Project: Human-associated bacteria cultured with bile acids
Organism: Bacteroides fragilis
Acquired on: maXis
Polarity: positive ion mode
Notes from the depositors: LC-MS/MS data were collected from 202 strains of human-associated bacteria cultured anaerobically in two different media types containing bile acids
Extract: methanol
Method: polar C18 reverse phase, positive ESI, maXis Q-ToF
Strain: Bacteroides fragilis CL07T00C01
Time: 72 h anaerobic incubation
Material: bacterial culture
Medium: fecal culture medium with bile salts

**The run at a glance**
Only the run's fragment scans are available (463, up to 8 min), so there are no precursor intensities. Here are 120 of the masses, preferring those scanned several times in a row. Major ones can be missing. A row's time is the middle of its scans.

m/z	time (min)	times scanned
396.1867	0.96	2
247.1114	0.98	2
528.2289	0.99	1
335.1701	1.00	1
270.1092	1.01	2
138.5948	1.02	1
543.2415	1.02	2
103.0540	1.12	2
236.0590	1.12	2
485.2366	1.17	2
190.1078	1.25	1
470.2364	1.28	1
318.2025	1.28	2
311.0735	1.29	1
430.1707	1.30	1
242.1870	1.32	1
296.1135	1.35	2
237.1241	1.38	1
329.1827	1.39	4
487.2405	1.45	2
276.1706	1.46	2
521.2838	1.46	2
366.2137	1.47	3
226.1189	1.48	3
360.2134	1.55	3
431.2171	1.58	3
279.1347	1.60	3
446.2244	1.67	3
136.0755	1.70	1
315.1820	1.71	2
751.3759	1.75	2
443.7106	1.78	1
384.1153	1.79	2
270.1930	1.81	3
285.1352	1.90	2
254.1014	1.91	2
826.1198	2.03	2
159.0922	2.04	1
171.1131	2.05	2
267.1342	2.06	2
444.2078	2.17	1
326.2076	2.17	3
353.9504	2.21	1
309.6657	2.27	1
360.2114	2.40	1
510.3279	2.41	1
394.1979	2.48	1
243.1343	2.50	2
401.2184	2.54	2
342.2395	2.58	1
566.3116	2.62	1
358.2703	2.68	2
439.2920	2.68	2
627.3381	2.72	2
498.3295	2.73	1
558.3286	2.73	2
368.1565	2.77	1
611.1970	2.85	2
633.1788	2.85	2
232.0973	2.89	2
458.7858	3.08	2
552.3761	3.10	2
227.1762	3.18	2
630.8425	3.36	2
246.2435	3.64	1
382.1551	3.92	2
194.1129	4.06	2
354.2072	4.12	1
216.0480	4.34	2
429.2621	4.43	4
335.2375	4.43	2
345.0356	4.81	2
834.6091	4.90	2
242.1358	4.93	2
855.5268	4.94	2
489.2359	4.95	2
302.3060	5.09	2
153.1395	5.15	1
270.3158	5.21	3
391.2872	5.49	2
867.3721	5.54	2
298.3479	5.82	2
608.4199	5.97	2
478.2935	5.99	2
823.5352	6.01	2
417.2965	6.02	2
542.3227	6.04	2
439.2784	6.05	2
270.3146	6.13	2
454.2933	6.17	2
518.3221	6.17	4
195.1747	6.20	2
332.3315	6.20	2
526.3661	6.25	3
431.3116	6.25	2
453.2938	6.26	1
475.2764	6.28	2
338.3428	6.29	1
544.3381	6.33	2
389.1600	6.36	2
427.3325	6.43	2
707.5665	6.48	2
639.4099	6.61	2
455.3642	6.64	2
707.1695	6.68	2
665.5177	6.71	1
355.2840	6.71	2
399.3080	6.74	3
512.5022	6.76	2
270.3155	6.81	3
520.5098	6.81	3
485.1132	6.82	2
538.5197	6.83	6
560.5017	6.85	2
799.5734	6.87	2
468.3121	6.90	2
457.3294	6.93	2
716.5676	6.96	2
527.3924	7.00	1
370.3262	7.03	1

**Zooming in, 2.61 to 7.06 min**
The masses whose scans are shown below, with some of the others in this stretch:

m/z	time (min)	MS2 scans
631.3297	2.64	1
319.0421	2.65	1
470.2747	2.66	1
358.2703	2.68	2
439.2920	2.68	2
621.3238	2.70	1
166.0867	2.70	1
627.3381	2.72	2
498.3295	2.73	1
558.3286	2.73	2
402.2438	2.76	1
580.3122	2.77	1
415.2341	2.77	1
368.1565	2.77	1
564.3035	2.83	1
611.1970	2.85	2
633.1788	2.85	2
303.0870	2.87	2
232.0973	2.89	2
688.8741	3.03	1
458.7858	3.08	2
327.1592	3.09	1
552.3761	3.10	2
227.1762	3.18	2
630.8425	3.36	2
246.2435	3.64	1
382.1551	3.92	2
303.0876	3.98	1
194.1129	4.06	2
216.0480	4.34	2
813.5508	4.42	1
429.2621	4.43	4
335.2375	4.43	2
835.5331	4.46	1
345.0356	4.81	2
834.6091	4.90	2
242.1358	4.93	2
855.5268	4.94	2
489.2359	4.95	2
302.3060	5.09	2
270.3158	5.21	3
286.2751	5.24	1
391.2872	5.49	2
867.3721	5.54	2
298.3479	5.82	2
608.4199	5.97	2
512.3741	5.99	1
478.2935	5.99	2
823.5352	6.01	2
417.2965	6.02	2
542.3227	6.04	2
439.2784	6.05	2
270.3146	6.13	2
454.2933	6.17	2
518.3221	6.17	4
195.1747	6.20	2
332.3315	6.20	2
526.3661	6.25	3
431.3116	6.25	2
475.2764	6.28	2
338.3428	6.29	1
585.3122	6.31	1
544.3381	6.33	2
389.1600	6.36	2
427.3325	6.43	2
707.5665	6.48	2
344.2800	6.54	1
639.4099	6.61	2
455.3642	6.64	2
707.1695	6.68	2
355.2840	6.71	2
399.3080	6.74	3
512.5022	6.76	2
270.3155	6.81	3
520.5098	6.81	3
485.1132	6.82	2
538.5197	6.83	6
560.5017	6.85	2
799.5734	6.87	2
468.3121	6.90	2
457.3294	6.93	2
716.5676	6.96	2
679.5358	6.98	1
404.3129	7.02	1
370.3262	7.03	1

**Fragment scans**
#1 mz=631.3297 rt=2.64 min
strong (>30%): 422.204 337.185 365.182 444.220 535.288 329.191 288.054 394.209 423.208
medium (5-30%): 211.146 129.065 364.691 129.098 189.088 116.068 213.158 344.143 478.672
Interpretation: By mass alone: 129.065 C5H9N2O2+. No confident formula. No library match.

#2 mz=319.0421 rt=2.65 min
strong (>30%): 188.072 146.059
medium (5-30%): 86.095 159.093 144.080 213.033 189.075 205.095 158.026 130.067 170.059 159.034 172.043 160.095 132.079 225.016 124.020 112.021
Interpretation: Ion formula probably C11H15N2O5S2+. This scan alone may not settle the call.

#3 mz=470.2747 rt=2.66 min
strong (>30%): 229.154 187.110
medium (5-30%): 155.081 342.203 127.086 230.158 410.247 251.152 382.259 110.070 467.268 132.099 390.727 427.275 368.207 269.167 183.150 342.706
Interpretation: Ion formula probably C24H40NO8+. This scan alone may not settle the call. Some main peaks are unassigned, so the spectrum may be mixed.

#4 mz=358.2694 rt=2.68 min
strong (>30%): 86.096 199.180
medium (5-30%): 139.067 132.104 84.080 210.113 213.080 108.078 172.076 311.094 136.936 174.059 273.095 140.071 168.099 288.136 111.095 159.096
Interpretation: C18H36N3O4+; most likely C18H35N3O4 as [M+H]+. No structure assigned. This scan alone may not settle the call.
Peak formulas, by exact mass:
  m/z 84.080 C5H10N+
  m/z 86.096 C5H12N+
  m/z 140.071 C7H10NO2+
  m/z 168.099 C4H14N3O4+
  m/z 172.076 C11H10NO+
  m/z 199.180 C11H23N2O+
Candidates for C18H35N3O4 [M+H]+, with the chance of each:
  Leu-leu-leu, CC(C)CC(N)C(=O)NC(CC(C)C)C(=O)NC(CC(C)C)C(=O)O 26%
  Ile-Ile-Ile, CCC(C)C(N)C(=O)NC(C(=O)NC(C(=O)O)C(C)CC)C(C)CC 9%
  Leucyl-leucyl-norleucine, CCCCC(NC(=O)C(CC(C)C)NC(=O)C(N)CC(C)C)C(=O)O 8%
  Leu-Ile-Ile, CCC(C)C(NC(=O)C(NC(=O)C(N)CC(C)C)C(C)CC)C(=O)O 3%
  Leu-Ile-Leu, CCC(C)C(NC(=O)C(N)CC(C)C)C(=O)NC(CC(C)C)C(=O)O 3%
  other 51%

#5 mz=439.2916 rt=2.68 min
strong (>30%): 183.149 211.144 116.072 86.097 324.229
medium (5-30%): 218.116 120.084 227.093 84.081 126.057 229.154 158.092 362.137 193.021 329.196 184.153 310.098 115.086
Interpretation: Ion formula probably C22H39N4O5+.
Peak formulas, by exact mass:
  m/z 84.081 C5H10N+
  m/z 86.097 C5H12N+
  m/z 115.086 C5H11N2O+
  m/z 158.092 C6H12N3O2+
  m/z 183.149 C10H19N2O+
  m/z 211.144 C11H19N2O2+
  m/z 227.093 C12H11N4O+
  m/z 229.154 C11H21N2O3+
  m/z 324.229 C17H30N3O3+
  m/z 329.196 C15H27N3O5+•

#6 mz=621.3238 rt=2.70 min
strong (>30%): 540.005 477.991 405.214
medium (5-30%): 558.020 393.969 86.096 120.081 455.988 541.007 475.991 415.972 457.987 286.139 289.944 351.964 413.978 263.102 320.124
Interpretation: C29H45N6O9+; most likely C29H44N6O9 as [M+H]+. No structure assigned. Some main peaks are unassigned, so the spectrum may be mixed.

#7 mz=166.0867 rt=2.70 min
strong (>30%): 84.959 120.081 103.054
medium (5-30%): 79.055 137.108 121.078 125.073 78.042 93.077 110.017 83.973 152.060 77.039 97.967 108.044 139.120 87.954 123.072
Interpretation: Ion formula C9H12NO2+; adduct and structure open. Some main peaks are unassigned, so the spectrum may be mixed.

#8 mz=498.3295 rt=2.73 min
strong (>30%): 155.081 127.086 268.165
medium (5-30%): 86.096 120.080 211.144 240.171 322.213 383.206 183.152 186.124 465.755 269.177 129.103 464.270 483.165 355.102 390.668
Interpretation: Ion formula probably C24H44N5O6+.
Peak formulas, by exact mass:
  m/z 86.096 C5H12N+
  m/z 120.080 C8H10N+
  m/z 127.086 C6H11N2O+
  m/z 129.103 C6H13N2O+
  m/z 155.081 C7H11N2O2+
  m/z 186.124 C8H16N3O2+
  m/z 211.144 C11H19N2O2+
  m/z 240.171 C12H22N3O2+
  m/z 268.165 C13H22N3O3+
  m/z 269.177 C16H21N4+
  m/z 322.213 C17H28N3O3+
Candidates for C24H43N5O6 [M+H]+, with the chance of each:
  CCC(C)C(NC(=O)C1CCCN1C(=O)CN)C(=O)NC(C(=O)NC(CC(C)C)C(=O)O)C(C)C (in silico) 9%
  CCC(C)C(NC(=O)C(CC(C)C)NC(=O)C1CCCN1C(=O)CN)C(=O)NC(C(=O)O)C(C)C (in silico) 3%
  other 88%

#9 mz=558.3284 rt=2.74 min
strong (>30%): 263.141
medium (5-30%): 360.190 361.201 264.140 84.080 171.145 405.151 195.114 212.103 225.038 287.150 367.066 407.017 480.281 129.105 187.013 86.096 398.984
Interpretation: Ion formula probably C29H44N5O6+.
Peak formulas, by exact mass:
  m/z 84.080 C5H10N+
  m/z 86.096 C5H12N+
  m/z 195.114 C10H15N2O2+
  m/z 212.103 C9H14N3O3+
  m/z 263.141 C17H17N3+•
  m/z 264.140 C18H18NO+
  m/z 361.201 C21H29O5+
  m/z 480.281 C23H38N5O6+

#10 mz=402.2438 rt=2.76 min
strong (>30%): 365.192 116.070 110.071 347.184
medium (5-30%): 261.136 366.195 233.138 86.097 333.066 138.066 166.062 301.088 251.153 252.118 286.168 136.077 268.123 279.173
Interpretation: Ion formula probably C19H36N3O4S+. This scan alone may not settle the call.
Peak formulas, by exact mass:
  m/z 86.097 C5H12N+
  m/z 110.071 C5H8N3+
  m/z 116.070 C5H10NO2+
  m/z 138.066 C6H8N3O+
  m/z 166.062 C7H8N3O2+
  m/z 251.153 C14H21NO3+•
  m/z 252.118 C14H20O2S+•
  m/z 268.123 C13H20N2O2S+•
  m/z 279.173 C12H27N2O3S+
Candidates for C19H35N3O4S [M+H]+, with the chance of each:
  N-Acetylleucyl-leucyl-methioninal, CSCCC(C=O)NC(=O)C(CC(C)C)NC(=O)C(CC(C)C)NC(C)=O 29%
  other 71%

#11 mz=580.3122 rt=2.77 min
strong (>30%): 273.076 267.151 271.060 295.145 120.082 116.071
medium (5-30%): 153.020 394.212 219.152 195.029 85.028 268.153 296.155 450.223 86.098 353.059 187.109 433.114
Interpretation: Ion formula probably C29H43N5NaO6+. This ion alone may not settle the call.
Peak formulas, by exact mass:
  m/z 85.028 C4H5O2+
  m/z 116.071 C5H10NO2+
  m/z 187.109 C11H16NaO+
  m/z 450.223 C25H33NNaO5+

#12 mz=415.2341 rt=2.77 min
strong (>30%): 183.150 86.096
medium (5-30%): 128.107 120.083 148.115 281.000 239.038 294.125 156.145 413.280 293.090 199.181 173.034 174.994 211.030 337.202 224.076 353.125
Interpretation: Ion formula probably C22H31N4O4+.
Peak formulas, by exact mass:
  m/z 86.096 C5H12N+
  m/z 128.107 C7H14NO+
  m/z 173.034 C9H5N2O2+
  m/z 183.150 C10H19N2O+
  m/z 199.181 C11H23N2O+
  m/z 294.125 C19H18O3+•
  m/z 337.202 C20H25N4O+
Candidates for C22H30N4O4 [M+H]+, with the chance of each:
  CCC(C)C(NC(=O)C1CCCN1)C(=O)NC(Cc1c[nH]c2ccccc12)C(=O)O 15%
  CC(C)CC(NC(=O)C1CCCN1)C(=O)NC(Cc1c[nH]c2ccccc12)C(=O)O 14%
  CCC(C)C1NC(=O)C2CCCN2C(=O)CNC(=O)C(Cc2ccccc2)NC1=O (in silico) 3%
  other 68%

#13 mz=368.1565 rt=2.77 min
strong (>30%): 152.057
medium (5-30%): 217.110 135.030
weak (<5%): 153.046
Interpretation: C15H22N5O6+; most likely C15H21N5O6 as [M+H]+. No structure assigned. Likely class: Purine nucleosides.
Peak formulas, by exact mass:
  m/z 135.030 C5H3N4O+
  m/z 152.057 C5H6N5O+
Candidates for C15H21N5O6 [M+H]+, with the chance of each:
  CC(C)CC(=O)Nc1nc2c(ncn2C2OC(CO)C(O)C2O)c(=O)[nH]1 (in silico) 13%
  CCC(C)C(=O)Nc1nc2c(ncn2C2OC(CO)C(O)C2O)c(=O)[nH]1 (in silico) 6%
  CCCCC(=O)Nc1nc2c(ncn2C2OC(CO)C(O)C2O)c(=O)[nH]1 (in silico) 4%
  other 77%

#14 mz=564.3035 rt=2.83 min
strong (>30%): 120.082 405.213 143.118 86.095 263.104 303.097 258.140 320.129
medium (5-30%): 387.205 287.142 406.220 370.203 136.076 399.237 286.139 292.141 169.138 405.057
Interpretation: Ion formula probably C27H42N5O8+.
Peak formulas, by exact mass:
  m/z 120.082 C8H10N+
  m/z 136.076 C8H10NO+
  m/z 143.118 C7H15N2O+
  m/z 258.140 C6H20N5O6+
  m/z 263.104 C13H15N2O4+
  m/z 286.139 C12H20N3O5+
  m/z 292.141 C13H18N5O3+
  m/z 303.097 C15H15N2O5+
  m/z 370.203 C22H28NO4+
  m/z 405.213 C20H29N4O5+
  m/z 406.220 C17H32N3O8+

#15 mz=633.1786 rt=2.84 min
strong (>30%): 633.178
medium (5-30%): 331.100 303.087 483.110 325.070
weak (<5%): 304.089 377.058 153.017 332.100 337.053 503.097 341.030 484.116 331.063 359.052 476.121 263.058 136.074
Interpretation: Likely Hesperidin, COc1ccc(C2CC(=O)c3c(O)cc(OC4OC(COC5OC(C)C(O)C(O)C5O)C(O)C(O)C4O)cc3O2)cc1O or a close isomer (C28H34O15, [M+Na]+). Likely class: Flavonoids.
Peak formulas, by exact mass:
  m/z 153.017 C7H5O4+
  m/z 303.087 C16H15O6+
  m/z 331.063 C11H16NaO10+
  m/z 332.100 C19H17NaO4+•
  m/z 337.053 C13H14NaO9+
  m/z 341.030 C17H9O8+
  m/z 483.110 C19H24NaO13+
  m/z 633.178 C28H34NaO15+ (precursor)
Candidates for C28H34O15 [M+Na]+, with the chance of each:
  Hesperidin, COc1ccc(C2CC(=O)c3c(O)cc(OC4OC(COC5OC(C)C(O)C(O)C5O)C(O)C(O)C4O)cc3O2)cc1O 29%
  Neohesperidin, COc1ccc(C2CC(=O)c3c(O)cc(OC4OC(CO)C(O)C(O)C4OC4OC(C)C(O)C(O)C4O)cc3O2)cc1O 10%
  COc1cc(C2CC(=O)c3c(O)cc(OC4OC(CO)C(O)C(O)C4OC4OC(C)C(O)C(O)C4O)cc3O2)ccc1O 4%
  other 57%

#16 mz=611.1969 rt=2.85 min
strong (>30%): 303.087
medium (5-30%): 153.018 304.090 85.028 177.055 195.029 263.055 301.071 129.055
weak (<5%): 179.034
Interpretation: Elutes with scan 15, and together they fit one molecule, C28H34O15, as [M+Na]+ there and [M+H]+ here. [M+H]+ of C28H34O15; a weak lead is Hesperidin, COc1ccc(C2CC(=O)c3c(O)cc(OC4OC(COC5OC(C)C(O)C(O)C5O)C(O)C(O)C4O)cc3O2)cc1O or something close to it. Likely class: Flavonoids.
Peak formulas, by exact mass:
  m/z 85.028 C4H5O2+
  m/z 129.055 C6H9O3+
  m/z 153.018 C7H5O4+
  m/z 177.055 C10H9O3+
  m/z 179.034 C9H7O4+
  m/z 195.029 C9H7O5+
  m/z 263.055 C13H11O6+
  m/z 301.071 C16H13O6+
  m/z 303.087 C16H15O6+

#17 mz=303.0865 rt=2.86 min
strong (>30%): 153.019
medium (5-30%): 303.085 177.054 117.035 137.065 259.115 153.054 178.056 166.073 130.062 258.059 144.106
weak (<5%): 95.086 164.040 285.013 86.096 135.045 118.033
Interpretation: Ion formula C16H15O6+; adduct and structure open. May be an in-source fragment.
Peak formulas, by exact mass:
  m/z 135.045 C8H7O2+
  m/z 153.019 C7H5O4+
  m/z 153.054 C8H9O3+
  m/z 177.054 C10H9O3+
  m/z 303.085 C16H15O6+ (precursor)

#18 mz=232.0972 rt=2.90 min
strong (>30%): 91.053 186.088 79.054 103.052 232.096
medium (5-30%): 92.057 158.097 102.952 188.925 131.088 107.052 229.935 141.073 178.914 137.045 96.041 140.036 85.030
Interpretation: Ion formula C13H14NO3+; adduct and structure open.

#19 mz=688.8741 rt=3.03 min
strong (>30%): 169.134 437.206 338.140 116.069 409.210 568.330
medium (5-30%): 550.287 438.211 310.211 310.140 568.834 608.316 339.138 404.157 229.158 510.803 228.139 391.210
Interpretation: By mass alone: 169.134 C9H17N2O+. No confident formula. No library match.

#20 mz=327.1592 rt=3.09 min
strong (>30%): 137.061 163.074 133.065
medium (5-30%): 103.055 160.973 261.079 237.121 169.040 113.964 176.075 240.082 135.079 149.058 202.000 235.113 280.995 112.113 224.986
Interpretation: Ion formula C20H23O4+; adduct and structure open.
Peak formulas, by exact mass:
  m/z 133.065 C9H9O+
  m/z 137.061 C8H9O2+
  m/z 163.074 C10H11O2+
  m/z 235.113 C17H15O+
Candidates for C20H26O6 [M+H-2H2O]+, with the chance of each:
  Secoisolariciresinol, COc1cc(CC(CO)C(CO)Cc2ccc(O)c(OC)c2)ccc1O 26%
  other 74%

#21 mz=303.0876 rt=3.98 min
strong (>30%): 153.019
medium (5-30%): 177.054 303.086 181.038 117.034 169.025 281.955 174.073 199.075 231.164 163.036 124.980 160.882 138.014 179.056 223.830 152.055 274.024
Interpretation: Ion formula C16H15O6+; adduct and structure open.
Peak formulas, by exact mass:
  m/z 117.034 C8H5O+
  m/z 153.019 C7H5O4+
  m/z 177.054 C10H9O3+
  m/z 199.075 C13H11O2+
  m/z 303.086 C16H15O6+ (precursor)

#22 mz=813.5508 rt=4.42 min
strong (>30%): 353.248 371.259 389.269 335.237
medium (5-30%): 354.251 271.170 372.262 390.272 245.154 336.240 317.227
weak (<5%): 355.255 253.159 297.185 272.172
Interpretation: Ion formula C48H77O10+; adduct and structure open. Likely class: Steroids and steroid derivatives.
Peak formulas, by exact mass:
  m/z 245.154 C16H21O2+
  m/z 253.159 C18H21O+
  m/z 271.170 C18H23O2+
  m/z 317.227 C24H29+
  m/z 335.237 C24H31O+
  m/z 353.248 C24H33O2+
  m/z 371.259 C24H35O3+
  m/z 389.269 C24H37O4+

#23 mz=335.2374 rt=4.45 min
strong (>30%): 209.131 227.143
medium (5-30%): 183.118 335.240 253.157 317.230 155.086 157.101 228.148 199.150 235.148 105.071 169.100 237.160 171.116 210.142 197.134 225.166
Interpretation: Ion formula C24H31O+; adduct and structure open.
Peak formulas, by exact mass:
  m/z 155.086 C12H11+
  m/z 157.101 C12H13+
  m/z 171.116 C13H15+
  m/z 183.118 C14H15+
  m/z 209.131 C16H17+
  m/z 227.143 C16H19O+
  m/z 235.148 C18H19+
  m/z 335.240 C24H31O+ (precursor)

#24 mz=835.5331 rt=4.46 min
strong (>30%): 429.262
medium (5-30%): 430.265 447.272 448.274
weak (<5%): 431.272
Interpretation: Ion formula C48H76NaO10+; adduct and structure open. Likely class: Steroids and steroid derivatives.

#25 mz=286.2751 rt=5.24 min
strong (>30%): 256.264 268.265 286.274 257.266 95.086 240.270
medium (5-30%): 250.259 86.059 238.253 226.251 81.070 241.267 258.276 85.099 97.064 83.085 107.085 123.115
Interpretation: C17H36NO2+; most likely C17H35NO2 as [M+H]+. No structure assigned.
Peak formulas, by exact mass:
  m/z 81.070 C6H9+
  m/z 83.085 C6H11+
  m/z 86.059 C4H8NO+
  m/z 95.086 C7H11+
  m/z 107.085 C8H11+
  m/z 238.253 C16H32N+
  m/z 240.270 C16H34N+
  m/z 256.264 C16H34NO+
  m/z 268.265 C17H34NO+
  m/z 286.274 C17H36NO2+ (precursor)
Candidates for C17H35NO2 [M+H]+, with the chance of each:
  3-dehydro-15-methylhexadecasphinganine, CC(C)CCCCCCCCCCCC(=O)C(N)CO 15%
  other 85%

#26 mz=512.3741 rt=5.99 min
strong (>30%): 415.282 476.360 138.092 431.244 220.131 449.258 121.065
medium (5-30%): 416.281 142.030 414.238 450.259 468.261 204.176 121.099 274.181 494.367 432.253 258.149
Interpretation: Ion formula probably C32H50NO4+.

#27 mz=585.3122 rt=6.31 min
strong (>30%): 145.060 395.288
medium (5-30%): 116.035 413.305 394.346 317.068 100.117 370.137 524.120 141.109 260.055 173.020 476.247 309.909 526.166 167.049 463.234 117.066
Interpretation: By mass alone: 145.060 C5H9N2O3+, 116.035 C4H6NO3+. No confident formula. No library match.

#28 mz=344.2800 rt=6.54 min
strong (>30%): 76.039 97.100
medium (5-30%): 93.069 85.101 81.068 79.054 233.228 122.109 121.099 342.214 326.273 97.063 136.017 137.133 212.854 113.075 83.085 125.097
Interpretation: Ion formula C19H38NO4+; adduct and structure open. Likely class: Carboxylic acids and derivatives.
Peak formulas, by exact mass:
  m/z 76.039 C2H6NO2+
  m/z 79.054 C6H7+
  m/z 83.085 C6H11+
  m/z 85.101 C6H13+
  m/z 97.100 C7H13+
  m/z 125.097 C8H13O+
  m/z 233.228 C17H29+

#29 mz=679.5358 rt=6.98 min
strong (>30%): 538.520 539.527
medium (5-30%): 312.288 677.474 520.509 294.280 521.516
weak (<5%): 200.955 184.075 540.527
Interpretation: C36H76N2O7P+; most likely C36H75N2O7P as [M+H]+. No structure assigned. Likely class: Organic phosphoric acids and derivatives.
Peak formulas, by exact mass:
  m/z 184.075 C12H10NO+
  m/z 294.280 C19H36NO+
  m/z 312.288 C19H38NO2+
  m/z 520.509 C34H66NO2+
  m/z 538.520 C34H68NO3+

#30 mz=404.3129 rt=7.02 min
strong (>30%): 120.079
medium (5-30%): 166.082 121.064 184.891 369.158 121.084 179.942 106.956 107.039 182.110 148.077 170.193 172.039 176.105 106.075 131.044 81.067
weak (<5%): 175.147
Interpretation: Ion formula probably C23H43NNaO3+.

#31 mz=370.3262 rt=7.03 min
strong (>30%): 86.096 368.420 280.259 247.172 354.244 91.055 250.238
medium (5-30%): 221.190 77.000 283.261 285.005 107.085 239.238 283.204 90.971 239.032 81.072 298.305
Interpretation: By mass alone: 107.085 C8H11+, 91.055 C7H7+, 86.096 C5H12N+. Commonly read as 91.055 (benzyl or tropylium), 86.096 (leucine or isoleucine immonium), though other structures fit. No confident formula. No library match.

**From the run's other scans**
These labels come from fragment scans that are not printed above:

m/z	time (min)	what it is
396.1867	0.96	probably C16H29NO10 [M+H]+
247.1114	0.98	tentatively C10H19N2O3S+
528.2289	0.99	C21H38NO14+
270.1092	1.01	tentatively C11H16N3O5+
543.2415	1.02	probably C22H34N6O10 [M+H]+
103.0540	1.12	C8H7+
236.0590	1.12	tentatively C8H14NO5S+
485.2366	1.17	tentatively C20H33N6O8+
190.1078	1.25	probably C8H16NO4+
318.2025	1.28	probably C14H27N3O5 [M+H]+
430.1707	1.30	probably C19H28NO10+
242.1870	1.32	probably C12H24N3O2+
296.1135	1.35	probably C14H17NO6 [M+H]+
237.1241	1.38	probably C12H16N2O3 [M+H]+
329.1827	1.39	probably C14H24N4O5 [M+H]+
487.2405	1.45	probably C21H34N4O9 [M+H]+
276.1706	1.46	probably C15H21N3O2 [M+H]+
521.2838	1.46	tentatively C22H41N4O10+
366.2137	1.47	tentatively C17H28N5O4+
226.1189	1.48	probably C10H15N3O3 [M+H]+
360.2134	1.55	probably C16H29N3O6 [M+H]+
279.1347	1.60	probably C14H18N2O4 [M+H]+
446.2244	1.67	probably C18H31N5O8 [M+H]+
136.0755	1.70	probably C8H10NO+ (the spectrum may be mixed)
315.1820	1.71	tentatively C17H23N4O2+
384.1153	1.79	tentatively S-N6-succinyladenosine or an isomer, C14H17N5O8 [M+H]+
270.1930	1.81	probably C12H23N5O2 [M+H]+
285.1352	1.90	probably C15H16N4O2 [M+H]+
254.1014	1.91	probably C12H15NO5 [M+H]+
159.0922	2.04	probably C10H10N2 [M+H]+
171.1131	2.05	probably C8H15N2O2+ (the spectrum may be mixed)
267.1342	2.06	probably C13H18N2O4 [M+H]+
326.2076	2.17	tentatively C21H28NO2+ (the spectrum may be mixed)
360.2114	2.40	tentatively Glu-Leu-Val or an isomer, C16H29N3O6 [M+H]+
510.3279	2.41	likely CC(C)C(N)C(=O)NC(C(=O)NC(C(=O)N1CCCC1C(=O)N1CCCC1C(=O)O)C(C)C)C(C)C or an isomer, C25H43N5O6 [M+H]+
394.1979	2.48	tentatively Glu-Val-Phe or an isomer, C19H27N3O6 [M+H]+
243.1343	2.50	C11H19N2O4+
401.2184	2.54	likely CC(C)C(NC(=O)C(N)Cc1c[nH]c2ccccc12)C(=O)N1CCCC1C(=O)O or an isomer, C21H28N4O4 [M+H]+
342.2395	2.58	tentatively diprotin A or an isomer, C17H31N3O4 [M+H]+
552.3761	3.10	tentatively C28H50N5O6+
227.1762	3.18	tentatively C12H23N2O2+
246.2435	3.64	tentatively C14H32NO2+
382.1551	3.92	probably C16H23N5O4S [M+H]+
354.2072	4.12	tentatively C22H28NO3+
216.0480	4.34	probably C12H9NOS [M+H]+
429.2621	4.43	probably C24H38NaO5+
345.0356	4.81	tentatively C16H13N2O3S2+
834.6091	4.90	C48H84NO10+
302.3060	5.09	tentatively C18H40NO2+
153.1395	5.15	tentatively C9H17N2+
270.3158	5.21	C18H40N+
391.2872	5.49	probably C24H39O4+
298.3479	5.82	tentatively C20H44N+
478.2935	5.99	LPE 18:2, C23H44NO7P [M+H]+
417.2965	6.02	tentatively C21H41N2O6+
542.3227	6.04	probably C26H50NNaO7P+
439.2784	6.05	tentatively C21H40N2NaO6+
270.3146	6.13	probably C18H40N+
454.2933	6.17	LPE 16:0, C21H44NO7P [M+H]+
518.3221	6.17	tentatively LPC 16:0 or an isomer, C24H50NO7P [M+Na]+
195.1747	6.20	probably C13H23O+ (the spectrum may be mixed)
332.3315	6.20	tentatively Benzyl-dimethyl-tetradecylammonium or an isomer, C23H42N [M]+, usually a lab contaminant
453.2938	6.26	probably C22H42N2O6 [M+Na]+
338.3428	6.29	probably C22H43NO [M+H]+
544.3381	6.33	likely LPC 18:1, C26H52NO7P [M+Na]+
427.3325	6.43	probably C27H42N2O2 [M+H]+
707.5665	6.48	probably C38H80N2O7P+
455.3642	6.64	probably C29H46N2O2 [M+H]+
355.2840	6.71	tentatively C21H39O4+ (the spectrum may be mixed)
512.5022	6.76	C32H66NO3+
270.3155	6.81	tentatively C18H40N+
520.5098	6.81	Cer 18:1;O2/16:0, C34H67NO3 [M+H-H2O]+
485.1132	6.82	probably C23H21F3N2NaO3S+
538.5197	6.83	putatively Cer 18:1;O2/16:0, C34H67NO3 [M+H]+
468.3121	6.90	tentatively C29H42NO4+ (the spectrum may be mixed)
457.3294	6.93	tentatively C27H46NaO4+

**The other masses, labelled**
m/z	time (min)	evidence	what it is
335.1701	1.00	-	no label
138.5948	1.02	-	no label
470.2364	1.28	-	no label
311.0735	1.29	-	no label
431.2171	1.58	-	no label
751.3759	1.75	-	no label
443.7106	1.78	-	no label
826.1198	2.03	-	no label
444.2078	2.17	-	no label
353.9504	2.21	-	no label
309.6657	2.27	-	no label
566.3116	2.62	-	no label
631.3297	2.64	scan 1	no label
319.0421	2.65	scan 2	tentatively C11H15N2O5S2+
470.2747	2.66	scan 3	tentatively C24H40NO8+ (the spectrum may be mixed)
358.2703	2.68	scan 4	probably C18H35N3O4 [M+H]+
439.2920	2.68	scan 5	tentatively C22H39N4O5+
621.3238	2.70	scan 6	probably C29H44N6O9 [M+H]+ (the spectrum may be mixed)
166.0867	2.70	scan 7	probably C9H12NO2+ (the spectrum may be mixed)
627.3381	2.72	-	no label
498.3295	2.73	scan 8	tentatively C24H44N5O6+
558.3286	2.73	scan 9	tentatively C29H44N5O6+
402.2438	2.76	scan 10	tentatively C19H36N3O4S+
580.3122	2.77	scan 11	tentatively C29H43N5NaO6+
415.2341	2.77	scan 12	tentatively C22H31N4O4+
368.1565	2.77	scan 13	probably C15H21N5O6 [M+H]+
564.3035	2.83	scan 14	tentatively C27H42N5O8+
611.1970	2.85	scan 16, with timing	probably [M+H]+ of the molecule that gives 633.1788 (likely Hesperidin or an isomer)
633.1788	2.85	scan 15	likely Hesperidin or an isomer, C28H34O15 [M+Na]+
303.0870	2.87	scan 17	C16H15O6+
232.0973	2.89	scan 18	probably C13H14NO3+
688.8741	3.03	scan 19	no label
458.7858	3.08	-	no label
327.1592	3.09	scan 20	C20H23O4+
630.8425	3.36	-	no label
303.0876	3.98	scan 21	C16H15O6+
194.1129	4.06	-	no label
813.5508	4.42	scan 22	C48H77O10+
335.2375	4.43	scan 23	C24H31O+
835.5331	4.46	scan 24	C48H76NaO10+
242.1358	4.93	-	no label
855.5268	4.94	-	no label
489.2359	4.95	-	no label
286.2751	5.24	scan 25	probably C17H35NO2 [M+H]+
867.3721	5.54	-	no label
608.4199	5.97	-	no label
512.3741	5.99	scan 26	tentatively C32H50NO4+
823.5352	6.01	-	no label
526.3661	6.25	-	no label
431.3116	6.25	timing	probably [M+H]+ of the molecule that gives 453.2938 (C22H42N2O6)
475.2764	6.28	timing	probably [M+2Na-H]+ of the molecule that gives 453.2938 (C22H42N2O6)
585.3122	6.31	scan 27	no label
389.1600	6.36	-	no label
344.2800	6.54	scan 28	C19H38NO4+
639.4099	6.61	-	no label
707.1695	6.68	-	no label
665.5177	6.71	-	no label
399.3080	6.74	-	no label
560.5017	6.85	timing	probably [M+Na]+ of the molecule that gives 538.5197 (putatively Cer 18:1;O2/16:0)
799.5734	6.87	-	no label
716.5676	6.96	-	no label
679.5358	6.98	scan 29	probably C36H75N2O7P [M+H]+
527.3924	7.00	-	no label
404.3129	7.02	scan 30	tentatively C23H43NNaO3+
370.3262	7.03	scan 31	no label

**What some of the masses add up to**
- At 2.85 min, 2 masses probably come from one molecule, likely Hesperidin or an isomer (C28H34O15): 633.1788 [M+Na]+ and 611.1970 [M+H]+.
- At 6.26 min, 3 masses probably come from one molecule, C22H42N2O6: 453.2938 [M+Na]+, 431.3116 [M+H]+ and 475.2764 [M+2Na-H]+.
- At 6.83 min, 2 masses probably come from one molecule, putatively Cer 18:1;O2/16:0 (C34H67NO3): 538.5197 [M+H]+ and 560.5017 [M+Na]+.